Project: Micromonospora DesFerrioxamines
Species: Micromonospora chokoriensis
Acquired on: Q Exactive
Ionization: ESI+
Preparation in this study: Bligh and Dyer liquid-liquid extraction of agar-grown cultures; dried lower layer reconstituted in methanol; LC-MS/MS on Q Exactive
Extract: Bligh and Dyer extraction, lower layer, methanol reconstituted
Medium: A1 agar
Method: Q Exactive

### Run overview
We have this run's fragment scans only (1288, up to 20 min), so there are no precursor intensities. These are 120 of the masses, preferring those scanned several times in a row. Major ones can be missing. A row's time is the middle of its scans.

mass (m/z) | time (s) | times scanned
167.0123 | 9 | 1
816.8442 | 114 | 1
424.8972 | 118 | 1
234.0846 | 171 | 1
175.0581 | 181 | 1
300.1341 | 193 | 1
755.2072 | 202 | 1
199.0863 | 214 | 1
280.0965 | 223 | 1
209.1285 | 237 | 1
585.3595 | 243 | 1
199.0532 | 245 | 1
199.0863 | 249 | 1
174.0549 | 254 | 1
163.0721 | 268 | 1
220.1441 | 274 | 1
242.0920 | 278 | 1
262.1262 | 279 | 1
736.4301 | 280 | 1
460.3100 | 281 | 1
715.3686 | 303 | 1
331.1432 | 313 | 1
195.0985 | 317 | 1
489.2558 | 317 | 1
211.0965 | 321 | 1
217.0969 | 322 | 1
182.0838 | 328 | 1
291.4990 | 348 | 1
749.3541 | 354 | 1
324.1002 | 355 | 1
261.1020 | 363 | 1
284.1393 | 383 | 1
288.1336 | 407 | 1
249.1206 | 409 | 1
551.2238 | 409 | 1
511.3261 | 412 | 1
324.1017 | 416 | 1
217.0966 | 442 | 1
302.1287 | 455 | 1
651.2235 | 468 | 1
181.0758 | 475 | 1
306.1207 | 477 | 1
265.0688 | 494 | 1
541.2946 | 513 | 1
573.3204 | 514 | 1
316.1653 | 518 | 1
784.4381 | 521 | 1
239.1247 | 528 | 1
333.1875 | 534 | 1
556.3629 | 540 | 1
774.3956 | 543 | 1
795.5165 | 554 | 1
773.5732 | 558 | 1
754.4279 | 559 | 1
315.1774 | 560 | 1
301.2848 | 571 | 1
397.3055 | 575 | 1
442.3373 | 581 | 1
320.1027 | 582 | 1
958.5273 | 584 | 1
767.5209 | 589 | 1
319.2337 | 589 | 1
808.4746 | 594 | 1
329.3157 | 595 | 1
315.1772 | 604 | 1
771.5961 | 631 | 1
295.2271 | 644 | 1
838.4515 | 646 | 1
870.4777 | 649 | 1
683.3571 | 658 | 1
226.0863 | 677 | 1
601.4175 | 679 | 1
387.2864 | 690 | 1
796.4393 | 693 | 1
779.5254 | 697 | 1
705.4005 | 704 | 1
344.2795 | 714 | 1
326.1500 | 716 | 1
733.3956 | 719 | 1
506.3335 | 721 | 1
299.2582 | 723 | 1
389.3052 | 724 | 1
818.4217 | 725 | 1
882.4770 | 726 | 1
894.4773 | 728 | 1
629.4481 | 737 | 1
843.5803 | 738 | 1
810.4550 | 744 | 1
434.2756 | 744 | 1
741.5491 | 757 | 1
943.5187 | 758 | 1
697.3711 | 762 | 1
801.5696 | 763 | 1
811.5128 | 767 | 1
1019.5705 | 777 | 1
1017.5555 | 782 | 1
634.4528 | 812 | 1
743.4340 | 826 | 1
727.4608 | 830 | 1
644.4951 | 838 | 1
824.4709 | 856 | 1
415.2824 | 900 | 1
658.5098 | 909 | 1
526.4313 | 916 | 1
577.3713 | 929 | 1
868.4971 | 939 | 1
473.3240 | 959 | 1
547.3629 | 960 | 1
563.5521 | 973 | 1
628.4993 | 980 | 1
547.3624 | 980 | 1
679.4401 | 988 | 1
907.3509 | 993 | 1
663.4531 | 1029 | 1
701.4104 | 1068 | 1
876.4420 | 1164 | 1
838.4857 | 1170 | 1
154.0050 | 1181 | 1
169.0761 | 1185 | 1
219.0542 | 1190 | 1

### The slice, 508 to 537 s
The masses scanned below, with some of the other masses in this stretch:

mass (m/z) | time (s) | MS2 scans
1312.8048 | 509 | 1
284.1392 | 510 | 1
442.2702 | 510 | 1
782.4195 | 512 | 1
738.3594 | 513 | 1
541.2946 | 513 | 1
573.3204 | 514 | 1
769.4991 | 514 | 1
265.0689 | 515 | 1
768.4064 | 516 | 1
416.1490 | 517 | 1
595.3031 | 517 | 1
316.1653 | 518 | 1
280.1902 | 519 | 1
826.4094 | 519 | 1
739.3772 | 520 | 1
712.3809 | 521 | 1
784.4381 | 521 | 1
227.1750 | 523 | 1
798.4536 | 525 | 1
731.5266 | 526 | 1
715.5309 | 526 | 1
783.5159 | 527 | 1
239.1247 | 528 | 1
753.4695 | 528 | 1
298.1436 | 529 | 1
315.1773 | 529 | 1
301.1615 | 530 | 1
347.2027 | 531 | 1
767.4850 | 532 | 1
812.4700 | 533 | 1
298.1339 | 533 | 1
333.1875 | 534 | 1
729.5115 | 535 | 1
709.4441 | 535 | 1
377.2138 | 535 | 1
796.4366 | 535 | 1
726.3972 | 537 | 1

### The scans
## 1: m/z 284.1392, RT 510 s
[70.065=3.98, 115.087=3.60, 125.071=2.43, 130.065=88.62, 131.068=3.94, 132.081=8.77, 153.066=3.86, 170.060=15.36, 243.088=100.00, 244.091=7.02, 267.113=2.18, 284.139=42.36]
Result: cyclo(L-Trp-L-Pro), O=C1NC(Cc2c[nH]c3ccccc23)C(=O)N2CCCC12 or a close isomer (C16H17N3O2, [M+H]+). Estimated probability 0.98. Class: Carboxylic acids and derivatives.
Assigned peaks: 284.139 C16H18N3O2+ precursor | 170.060 C11H8NO+ | 132.081 C9H10N+ | 130.065 C9H8N+

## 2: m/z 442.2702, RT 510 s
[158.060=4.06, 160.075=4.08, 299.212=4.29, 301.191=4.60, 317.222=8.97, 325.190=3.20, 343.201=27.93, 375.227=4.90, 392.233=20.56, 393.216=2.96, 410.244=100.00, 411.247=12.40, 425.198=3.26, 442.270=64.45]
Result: Tentative composition C25H36N3O4+. Estimated probability 0.85.
Possible structures for C25H35N3O4 [M+H]+ (probability): Rubrumline F, C=CC(C)(C)c1[nH]c2ccc(CC(O)C(C)(C)OC)cc2c1CC1NC(=O)C(C)NC1=O (11%) | something else (89%)
Assigned peaks: 442.270 C25H36N3O4+ precursor | 410.244 C24H32N3O3+ (loss of CH4O) | 392.233 C24H30N3O2+ | 375.227 C21H31N2O4+ (loss of C4H5N) | 343.201 C20H27N2O3+ (loss of C5H9NO) | 317.222 C19H29N2O2+ | 301.191 C18H25N2O2+ | 299.212 C19H27N2O+ | 160.075 C10H10NO+ | 158.060 C10H8NO+

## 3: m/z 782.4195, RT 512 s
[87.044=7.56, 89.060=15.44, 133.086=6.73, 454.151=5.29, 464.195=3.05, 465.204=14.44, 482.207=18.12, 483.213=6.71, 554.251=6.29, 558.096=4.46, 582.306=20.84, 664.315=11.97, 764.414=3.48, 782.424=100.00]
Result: Small ions: 89.060 C4H9O2+, 87.044 C4H7O2+. Often a marker: 89.060 (polyethylene glycol unit); isomers are possible.

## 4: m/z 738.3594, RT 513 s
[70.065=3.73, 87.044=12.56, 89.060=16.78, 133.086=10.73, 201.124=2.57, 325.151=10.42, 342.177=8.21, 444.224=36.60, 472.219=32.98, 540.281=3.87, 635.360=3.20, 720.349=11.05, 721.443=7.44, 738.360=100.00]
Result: Tentative composition C40H48N7O7+. Estimated probability 0.57.
Assigned peaks: 738.360 C40H48N7O7+ precursor | 720.349 C40H46N7O6+ (loss of H2O) | 635.360 C39H47N4O4+ | 540.281 C28H38N5O6+ | 472.219 C23H30N5O6+ | 444.224 C22H30N5O5+ | 342.177 C14H24N5O5+ | 325.151 C14H21N4O5+ | 201.124 C9H17N2O3+ | 87.044 C4H7O2+ | 70.065 C4H8N+

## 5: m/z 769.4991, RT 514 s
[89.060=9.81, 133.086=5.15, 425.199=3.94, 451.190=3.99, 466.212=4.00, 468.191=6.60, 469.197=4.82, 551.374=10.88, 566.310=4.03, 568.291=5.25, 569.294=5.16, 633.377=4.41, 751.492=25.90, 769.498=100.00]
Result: Small ions: 133.086 C6H13O3+, 89.060 C4H9O2+. Often a marker: 133.086 (polyethylene glycol unit), 89.060 (polyethylene glycol unit); isomers are possible.

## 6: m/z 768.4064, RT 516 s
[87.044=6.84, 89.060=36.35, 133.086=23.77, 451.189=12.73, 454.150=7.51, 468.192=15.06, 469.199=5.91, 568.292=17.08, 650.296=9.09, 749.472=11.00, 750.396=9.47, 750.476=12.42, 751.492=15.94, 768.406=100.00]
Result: Mass differences fit H2O to 750.396. Small ions: 133.086 C6H13O3+, 89.060 C4H9O2+, 87.044 C4H7O2+. Often a marker: 133.086 (polyethylene glycol unit), 89.060 (polyethylene glycol unit); isomers are possible.

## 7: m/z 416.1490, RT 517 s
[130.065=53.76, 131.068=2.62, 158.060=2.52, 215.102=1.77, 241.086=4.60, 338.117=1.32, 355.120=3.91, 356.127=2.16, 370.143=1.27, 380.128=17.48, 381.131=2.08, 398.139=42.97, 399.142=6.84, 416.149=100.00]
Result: Likely formula C25H21NO5 ([M+H]+, ion C25H22NO5+). Estimated probability 0.74.
Assigned peaks: 416.149 C25H22NO5+ precursor | 398.139 C25H20NO4+ (loss of H2O) | 380.128 C25H18NO3+ (loss of 2 H2O) | 356.127 C23H18NO3+ (loss of C2H4O2) | 241.086 C15H13O3+ | 158.060 C10H8NO+ | 130.065 C9H8N+

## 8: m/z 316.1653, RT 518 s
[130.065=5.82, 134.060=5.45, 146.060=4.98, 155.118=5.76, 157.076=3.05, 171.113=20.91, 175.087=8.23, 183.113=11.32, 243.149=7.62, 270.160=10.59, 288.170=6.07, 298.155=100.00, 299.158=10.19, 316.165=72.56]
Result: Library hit: C1C2C(=O)NC(CC(C)C)C(=O)N2C2Nc3ccccc3C12O; C17H21N3O3; [M+H]+. Regioisomers cannot be ruled out by MS2. Compound class: Organoheterocyclic compounds > Indoles and derivatives.
Assigned peaks: 316.165 C17H22N3O3+ precursor | 298.155 C17H20N3O2+ (loss of H2O) | 288.170 C16H22N3O2+ (loss of CO) | 270.160 C16H20N3O+ (loss of CH2O2) | 243.149 C15H19N2O+ (loss of C2H3NO2) | 183.113 C9H15N2O2+ | 175.087 C10H11N2O+ | 171.113 C8H15N2O2+ | 157.076 C10H9N2+ | 155.118 C8H15N2O+ | 146.060 C9H8NO+ | 134.060 C8H8NO+ | 130.065 C9H8N+

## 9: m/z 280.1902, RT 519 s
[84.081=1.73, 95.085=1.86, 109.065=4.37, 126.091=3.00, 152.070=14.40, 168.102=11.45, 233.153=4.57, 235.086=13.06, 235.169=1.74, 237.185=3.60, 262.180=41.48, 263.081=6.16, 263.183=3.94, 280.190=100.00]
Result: Likely formula C16H25NO3 ([M+H]+, ion C16H26NO3+). Estimated probability 0.93.
Assigned peaks: 280.190 C16H26NO3+ precursor | 262.180 C16H24NO2+ (loss of H2O) | 237.185 C15H25O2+ (loss of HNCO) | 235.169 C15H23O2+ (loss of CH3NO) | 233.153 C15H21O2+ (loss of CH5NO) | 168.102 C9H14NO2+ | 152.070 C8H10NO2+ | 126.091 C7H12NO+ | 109.065 C7H9O+ | 95.085 C7H11+ | 84.081 C5H10N+

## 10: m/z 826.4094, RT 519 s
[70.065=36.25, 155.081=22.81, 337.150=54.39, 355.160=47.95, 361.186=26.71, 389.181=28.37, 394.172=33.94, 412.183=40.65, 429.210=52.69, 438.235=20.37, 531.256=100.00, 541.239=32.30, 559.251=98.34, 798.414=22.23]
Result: Mass differences fit CO to 798.414. Small ions: 70.065 C4H8N+. Often a marker: 70.065 (proline immonium); isomers are possible.

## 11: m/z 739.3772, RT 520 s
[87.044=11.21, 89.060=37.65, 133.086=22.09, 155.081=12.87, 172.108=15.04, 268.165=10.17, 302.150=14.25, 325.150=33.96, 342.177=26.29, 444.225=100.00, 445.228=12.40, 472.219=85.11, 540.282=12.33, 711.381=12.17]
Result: Mass differences fit CO to 711.381. Small ions: 172.108 C7H14N3O2+, 133.086 C6H13O3+, 89.060 C4H9O2+, 87.044 C4H7O2+. Often a marker: 133.086 (polyethylene glycol unit), 89.060 (polyethylene glycol unit); isomers are possible.

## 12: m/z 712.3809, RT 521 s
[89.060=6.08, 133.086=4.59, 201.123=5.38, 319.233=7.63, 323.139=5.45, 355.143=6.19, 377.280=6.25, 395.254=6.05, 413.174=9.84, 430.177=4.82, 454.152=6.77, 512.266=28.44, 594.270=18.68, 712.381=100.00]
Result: Small ions: 133.086 C6H13O3+, 89.060 C4H9O2+. Often a marker: 133.086 (polyethylene glycol unit), 89.060 (polyethylene glycol unit); isomers are possible.

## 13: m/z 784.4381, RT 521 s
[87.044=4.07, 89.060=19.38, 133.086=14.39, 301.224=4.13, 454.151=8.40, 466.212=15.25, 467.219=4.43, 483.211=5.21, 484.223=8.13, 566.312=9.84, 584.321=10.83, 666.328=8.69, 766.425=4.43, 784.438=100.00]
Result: Mass differences fit H2O to 766.425. Small ions: 133.086 C6H13O3+, 89.060 C4H9O2+, 87.044 C4H7O2+. Often a marker: 133.086 (polyethylene glycol unit), 89.060 (polyethylene glycol unit); isomers are possible.

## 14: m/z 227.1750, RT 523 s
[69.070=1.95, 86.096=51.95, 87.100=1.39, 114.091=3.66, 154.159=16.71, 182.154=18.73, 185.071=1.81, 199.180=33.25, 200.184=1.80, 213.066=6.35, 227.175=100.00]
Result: Tentatively Cyclo(L-leucyl-leucyl), CC(C)CC1NC(=O)C(CC(C)C)NC1=O or a related isomer (C12H22N2O2, [M+H]+). Estimated probability 0.51. Class: Carboxylic acids and derivatives.
Assigned peaks: 227.175 C12H23N2O2+ precursor | 199.180 C11H23N2O+ (loss of CO) | 182.154 C11H20NO+ (loss of CH3NO) | 154.159 C10H20N+ (loss of C2H3NO2) | 114.091 C6H12NO+ | 86.096 C5H12N+

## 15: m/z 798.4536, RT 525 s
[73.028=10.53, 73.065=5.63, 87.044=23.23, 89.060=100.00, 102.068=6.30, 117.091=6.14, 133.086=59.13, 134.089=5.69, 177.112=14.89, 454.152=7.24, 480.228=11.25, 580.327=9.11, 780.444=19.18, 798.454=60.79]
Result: Mass differences fit H2O to 780.444. Small ions: 117.091 C6H13O2+, 89.060 C4H9O2+, 87.044 C4H7O2+, 73.065 C4H9O+, 73.028 C3H5O2+. Often a marker: 89.060 (polyethylene glycol unit); isomers are possible.

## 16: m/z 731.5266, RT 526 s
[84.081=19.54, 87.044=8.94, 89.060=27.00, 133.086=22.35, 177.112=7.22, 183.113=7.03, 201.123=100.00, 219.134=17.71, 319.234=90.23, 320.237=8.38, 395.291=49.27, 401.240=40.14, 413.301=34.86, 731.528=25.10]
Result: Tentative composition C36H71N6O9+. Estimated probability 0.52.
Assigned peaks: 731.528 C36H71N6O9+ precursor | 413.301 C22H41N2O5+ | 401.240 C18H33N4O6+ | 319.234 C14H31N4O4+ | 219.134 C9H19N2O4+ | 201.123 C9H17N2O3+ | 183.113 C9H15N2O2+ | 87.044 C4H7O2+ | 84.081 C5H10N+

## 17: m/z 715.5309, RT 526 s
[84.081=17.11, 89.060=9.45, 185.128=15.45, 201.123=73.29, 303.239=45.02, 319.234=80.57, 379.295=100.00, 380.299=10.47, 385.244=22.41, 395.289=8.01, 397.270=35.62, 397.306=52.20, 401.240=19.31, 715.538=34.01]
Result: Likely formula C36H70N6O8 ([M+H]+, ion C36H71N6O8+). Estimated probability 0.91. Class: Fatty Acyls.
Possible structures for C36H70N6O8 [M+H]+ (probability): CCCCCCCCCCCCC(=O)N(O)CCCCCNC(=O)CCC(=O)N(O)CCCCCNC(=O)CCC(=O)N(O)CCCCCN (21%) | CC(C)CCCCCCCCCC(=O)N(O)CCCCCNC(=O)CCC(=O)N(O)CCCCCNC(=O)CCC(=O)N(O)CCCCCN (20%) | something else (59%)
Assigned peaks: 715.538 C36H71N6O8+ precursor | 401.240 C18H33N4O6+ | 397.306 C22H41N2O4+ | 397.270 C21H37N2O5+ | 395.289 C22H39N2O4+ | 385.244 C18H33N4O5+ | 379.295 C22H39N2O3+ | 319.234 C14H31N4O4+ | 303.239 C14H31N4O3+ | 201.123 C9H17N2O3+ | 185.128 C9H17N2O2+ | 84.081 C5H10N+

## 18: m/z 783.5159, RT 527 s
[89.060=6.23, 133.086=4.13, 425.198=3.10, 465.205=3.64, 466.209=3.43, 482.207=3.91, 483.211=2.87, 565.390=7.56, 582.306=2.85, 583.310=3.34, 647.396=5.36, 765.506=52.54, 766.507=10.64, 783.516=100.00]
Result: Mass differences fit H2O to 765.506. Small ions: 89.060 C4H9O2+.

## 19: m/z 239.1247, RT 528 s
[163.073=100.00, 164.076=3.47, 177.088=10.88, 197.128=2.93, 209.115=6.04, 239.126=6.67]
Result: Not annotated.

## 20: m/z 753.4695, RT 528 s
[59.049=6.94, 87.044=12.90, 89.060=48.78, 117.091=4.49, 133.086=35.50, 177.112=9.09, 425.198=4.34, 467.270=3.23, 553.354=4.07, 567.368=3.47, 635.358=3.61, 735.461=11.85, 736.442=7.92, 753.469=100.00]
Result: Mass differences fit NH3 to 736.442, H2O to 735.461. Small ions: 133.086 C6H13O3+, 117.091 C6H13O2+, 89.060 C4H9O2+, 87.044 C4H7O2+, 59.049 C3H7O+. Often a marker: 133.086 (polyethylene glycol unit), 89.060 (polyethylene glycol unit); isomers are possible.

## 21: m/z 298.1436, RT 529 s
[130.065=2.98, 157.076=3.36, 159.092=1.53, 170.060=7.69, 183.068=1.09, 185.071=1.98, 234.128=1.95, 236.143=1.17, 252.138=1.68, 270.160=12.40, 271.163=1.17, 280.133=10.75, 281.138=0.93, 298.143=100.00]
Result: Tentative composition C18H20NO3+. Estimated probability 0.74.
Assigned peaks: 298.143 C18H20NO3+ precursor | 280.133 C18H18NO2+ (loss of H2O) | 252.138 C17H18NO+ (loss of CH2O2) | 236.143 C17H18N+ (loss of CH2O3) | 234.128 C17H16N+ (loss of CH2O2 + H2O) | 170.060 C11H8NO+ | 130.065 C9H8N+

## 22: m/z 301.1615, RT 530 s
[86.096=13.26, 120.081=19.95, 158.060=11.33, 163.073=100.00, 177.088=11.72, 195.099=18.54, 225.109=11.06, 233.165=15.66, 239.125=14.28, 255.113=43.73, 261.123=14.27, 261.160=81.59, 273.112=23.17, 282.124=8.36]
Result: Small ions: 120.081 C8H10N+, 86.096 C5H12N+. Often a marker: 120.081 (phenylalanine immonium); isomers are possible.

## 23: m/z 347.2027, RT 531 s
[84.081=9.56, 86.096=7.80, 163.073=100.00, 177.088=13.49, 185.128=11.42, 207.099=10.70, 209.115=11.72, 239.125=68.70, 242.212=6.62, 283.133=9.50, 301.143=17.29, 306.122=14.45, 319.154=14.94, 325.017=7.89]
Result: Small ions: 86.096 C5H12N+, 84.081 C5H10N+.

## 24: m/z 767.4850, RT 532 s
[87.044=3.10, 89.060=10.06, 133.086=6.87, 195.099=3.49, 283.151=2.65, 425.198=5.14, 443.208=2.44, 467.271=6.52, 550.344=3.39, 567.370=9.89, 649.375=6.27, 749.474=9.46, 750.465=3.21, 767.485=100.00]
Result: Mass differences fit H2O to 749.474. Small ions: 133.086 C6H13O3+, 89.060 C4H9O2+, 87.044 C4H7O2+. Often a marker: 133.086 (polyethylene glycol unit), 89.060 (polyethylene glycol unit); isomers are possible.

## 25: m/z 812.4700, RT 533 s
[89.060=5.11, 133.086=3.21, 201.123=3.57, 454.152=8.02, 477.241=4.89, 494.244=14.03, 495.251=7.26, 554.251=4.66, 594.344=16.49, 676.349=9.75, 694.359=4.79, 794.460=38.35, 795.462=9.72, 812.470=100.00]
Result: Mass differences fit H2O to 794.460. Small ions: 133.086 C6H13O3+, 89.060 C4H9O2+.

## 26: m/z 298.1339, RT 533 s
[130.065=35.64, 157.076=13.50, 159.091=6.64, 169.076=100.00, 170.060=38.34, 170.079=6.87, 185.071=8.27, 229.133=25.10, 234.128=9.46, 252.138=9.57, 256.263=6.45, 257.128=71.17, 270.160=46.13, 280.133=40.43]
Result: Small ions: 159.091 C10H11N2+, 130.065 C9H8N+. Often a marker: 130.065 (indole methylene); isomers are possible.

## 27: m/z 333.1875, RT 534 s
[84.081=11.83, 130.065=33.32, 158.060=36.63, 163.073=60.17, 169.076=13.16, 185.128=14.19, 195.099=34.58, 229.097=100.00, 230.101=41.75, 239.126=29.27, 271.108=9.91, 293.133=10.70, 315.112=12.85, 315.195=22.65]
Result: Small ions: 130.065 C9H8N+, 84.081 C5H10N+. Often a marker: 130.065 (indole methylene); isomers are possible.

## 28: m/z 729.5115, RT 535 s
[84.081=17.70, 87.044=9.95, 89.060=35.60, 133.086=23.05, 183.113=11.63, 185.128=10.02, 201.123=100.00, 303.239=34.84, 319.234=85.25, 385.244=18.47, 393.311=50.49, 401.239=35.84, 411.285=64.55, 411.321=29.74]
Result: Small ions: 133.086 C6H13O3+, 89.060 C4H9O2+, 87.044 C4H7O2+, 84.081 C5H10N+. Often a marker: 133.086 (polyethylene glycol unit), 89.060 (polyethylene glycol unit), 84.081 (lysine or pipecolate immonium); isomers are possible.

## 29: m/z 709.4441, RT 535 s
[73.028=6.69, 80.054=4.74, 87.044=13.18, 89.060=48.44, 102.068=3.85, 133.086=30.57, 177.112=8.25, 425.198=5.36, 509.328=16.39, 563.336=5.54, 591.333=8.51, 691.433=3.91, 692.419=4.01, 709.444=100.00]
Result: Small ions: 133.086 C6H13O3+, 89.060 C4H9O2+, 87.044 C4H7O2+, 73.028 C3H5O2+. Often a marker: 133.086 (polyethylene glycol unit), 89.060 (polyethylene glycol unit); isomers are possible.

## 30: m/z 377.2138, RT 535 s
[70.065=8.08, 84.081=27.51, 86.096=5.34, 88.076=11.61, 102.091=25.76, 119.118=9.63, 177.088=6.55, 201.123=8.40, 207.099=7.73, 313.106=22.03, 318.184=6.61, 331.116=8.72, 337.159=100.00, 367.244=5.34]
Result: Small ions: 119.118 C5H15N2O+, 102.091 C5H12NO+, 88.076 C4H10NO+, 86.096 C5H12N+, 84.081 C5H10N+, 70.065 C4H8N+. Often a marker: 84.081 (lysine or pipecolate immonium); isomers are possible.

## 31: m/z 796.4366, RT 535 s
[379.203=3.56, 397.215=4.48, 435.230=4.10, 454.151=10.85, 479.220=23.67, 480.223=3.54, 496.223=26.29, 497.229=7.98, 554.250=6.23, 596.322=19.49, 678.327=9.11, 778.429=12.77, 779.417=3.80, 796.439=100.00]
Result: Mass differences fit H2O to 778.429.

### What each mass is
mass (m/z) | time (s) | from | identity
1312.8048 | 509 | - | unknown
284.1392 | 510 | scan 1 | cyclo(L-Trp-L-Pro) or an isomer, C16H17N3O2 [M+H]+
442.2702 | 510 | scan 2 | tentatively C25H36N3O4+
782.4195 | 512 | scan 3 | unknown
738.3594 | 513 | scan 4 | tentatively C40H48N7O7+
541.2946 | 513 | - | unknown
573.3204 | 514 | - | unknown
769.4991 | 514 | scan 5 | unknown
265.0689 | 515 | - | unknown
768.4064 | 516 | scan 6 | unknown
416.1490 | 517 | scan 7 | probably C25H21NO5 [M+H]+
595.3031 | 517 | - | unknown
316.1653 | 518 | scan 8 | putatively CC(C)CC1NC(=O)C2CC3(O)c4ccccc4NC3N2C1=O or an isomer, C17H21N3O3 [M+H]+
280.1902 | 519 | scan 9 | probably C16H25NO3 [M+H]+
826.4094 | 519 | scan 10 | unknown
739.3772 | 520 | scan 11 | unknown
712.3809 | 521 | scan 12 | unknown
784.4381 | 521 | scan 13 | unknown
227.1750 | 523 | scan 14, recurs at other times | tentatively Cyclo(L-leucyl-leucyl) or an isomer, C12H22N2O2 [M+H]+ (perhaps background, or a peak's tail)
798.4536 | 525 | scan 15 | unknown
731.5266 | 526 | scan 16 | tentatively C36H71N6O9+
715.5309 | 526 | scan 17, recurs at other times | probably C36H70N6O8 [M+H]+ (perhaps background, or a peak's tail)
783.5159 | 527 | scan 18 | unknown
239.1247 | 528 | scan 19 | unknown
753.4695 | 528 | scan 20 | unknown
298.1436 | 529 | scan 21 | tentatively C18H20NO3+
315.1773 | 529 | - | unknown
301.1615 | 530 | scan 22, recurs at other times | unknown (perhaps background, or a peak's tail)
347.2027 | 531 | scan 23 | unknown
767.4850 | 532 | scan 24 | unknown
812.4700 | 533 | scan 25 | unknown
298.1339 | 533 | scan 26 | unknown
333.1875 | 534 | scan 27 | unknown
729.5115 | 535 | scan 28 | unknown
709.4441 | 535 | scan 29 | unknown
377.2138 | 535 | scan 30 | unknown
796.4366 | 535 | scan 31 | unknown
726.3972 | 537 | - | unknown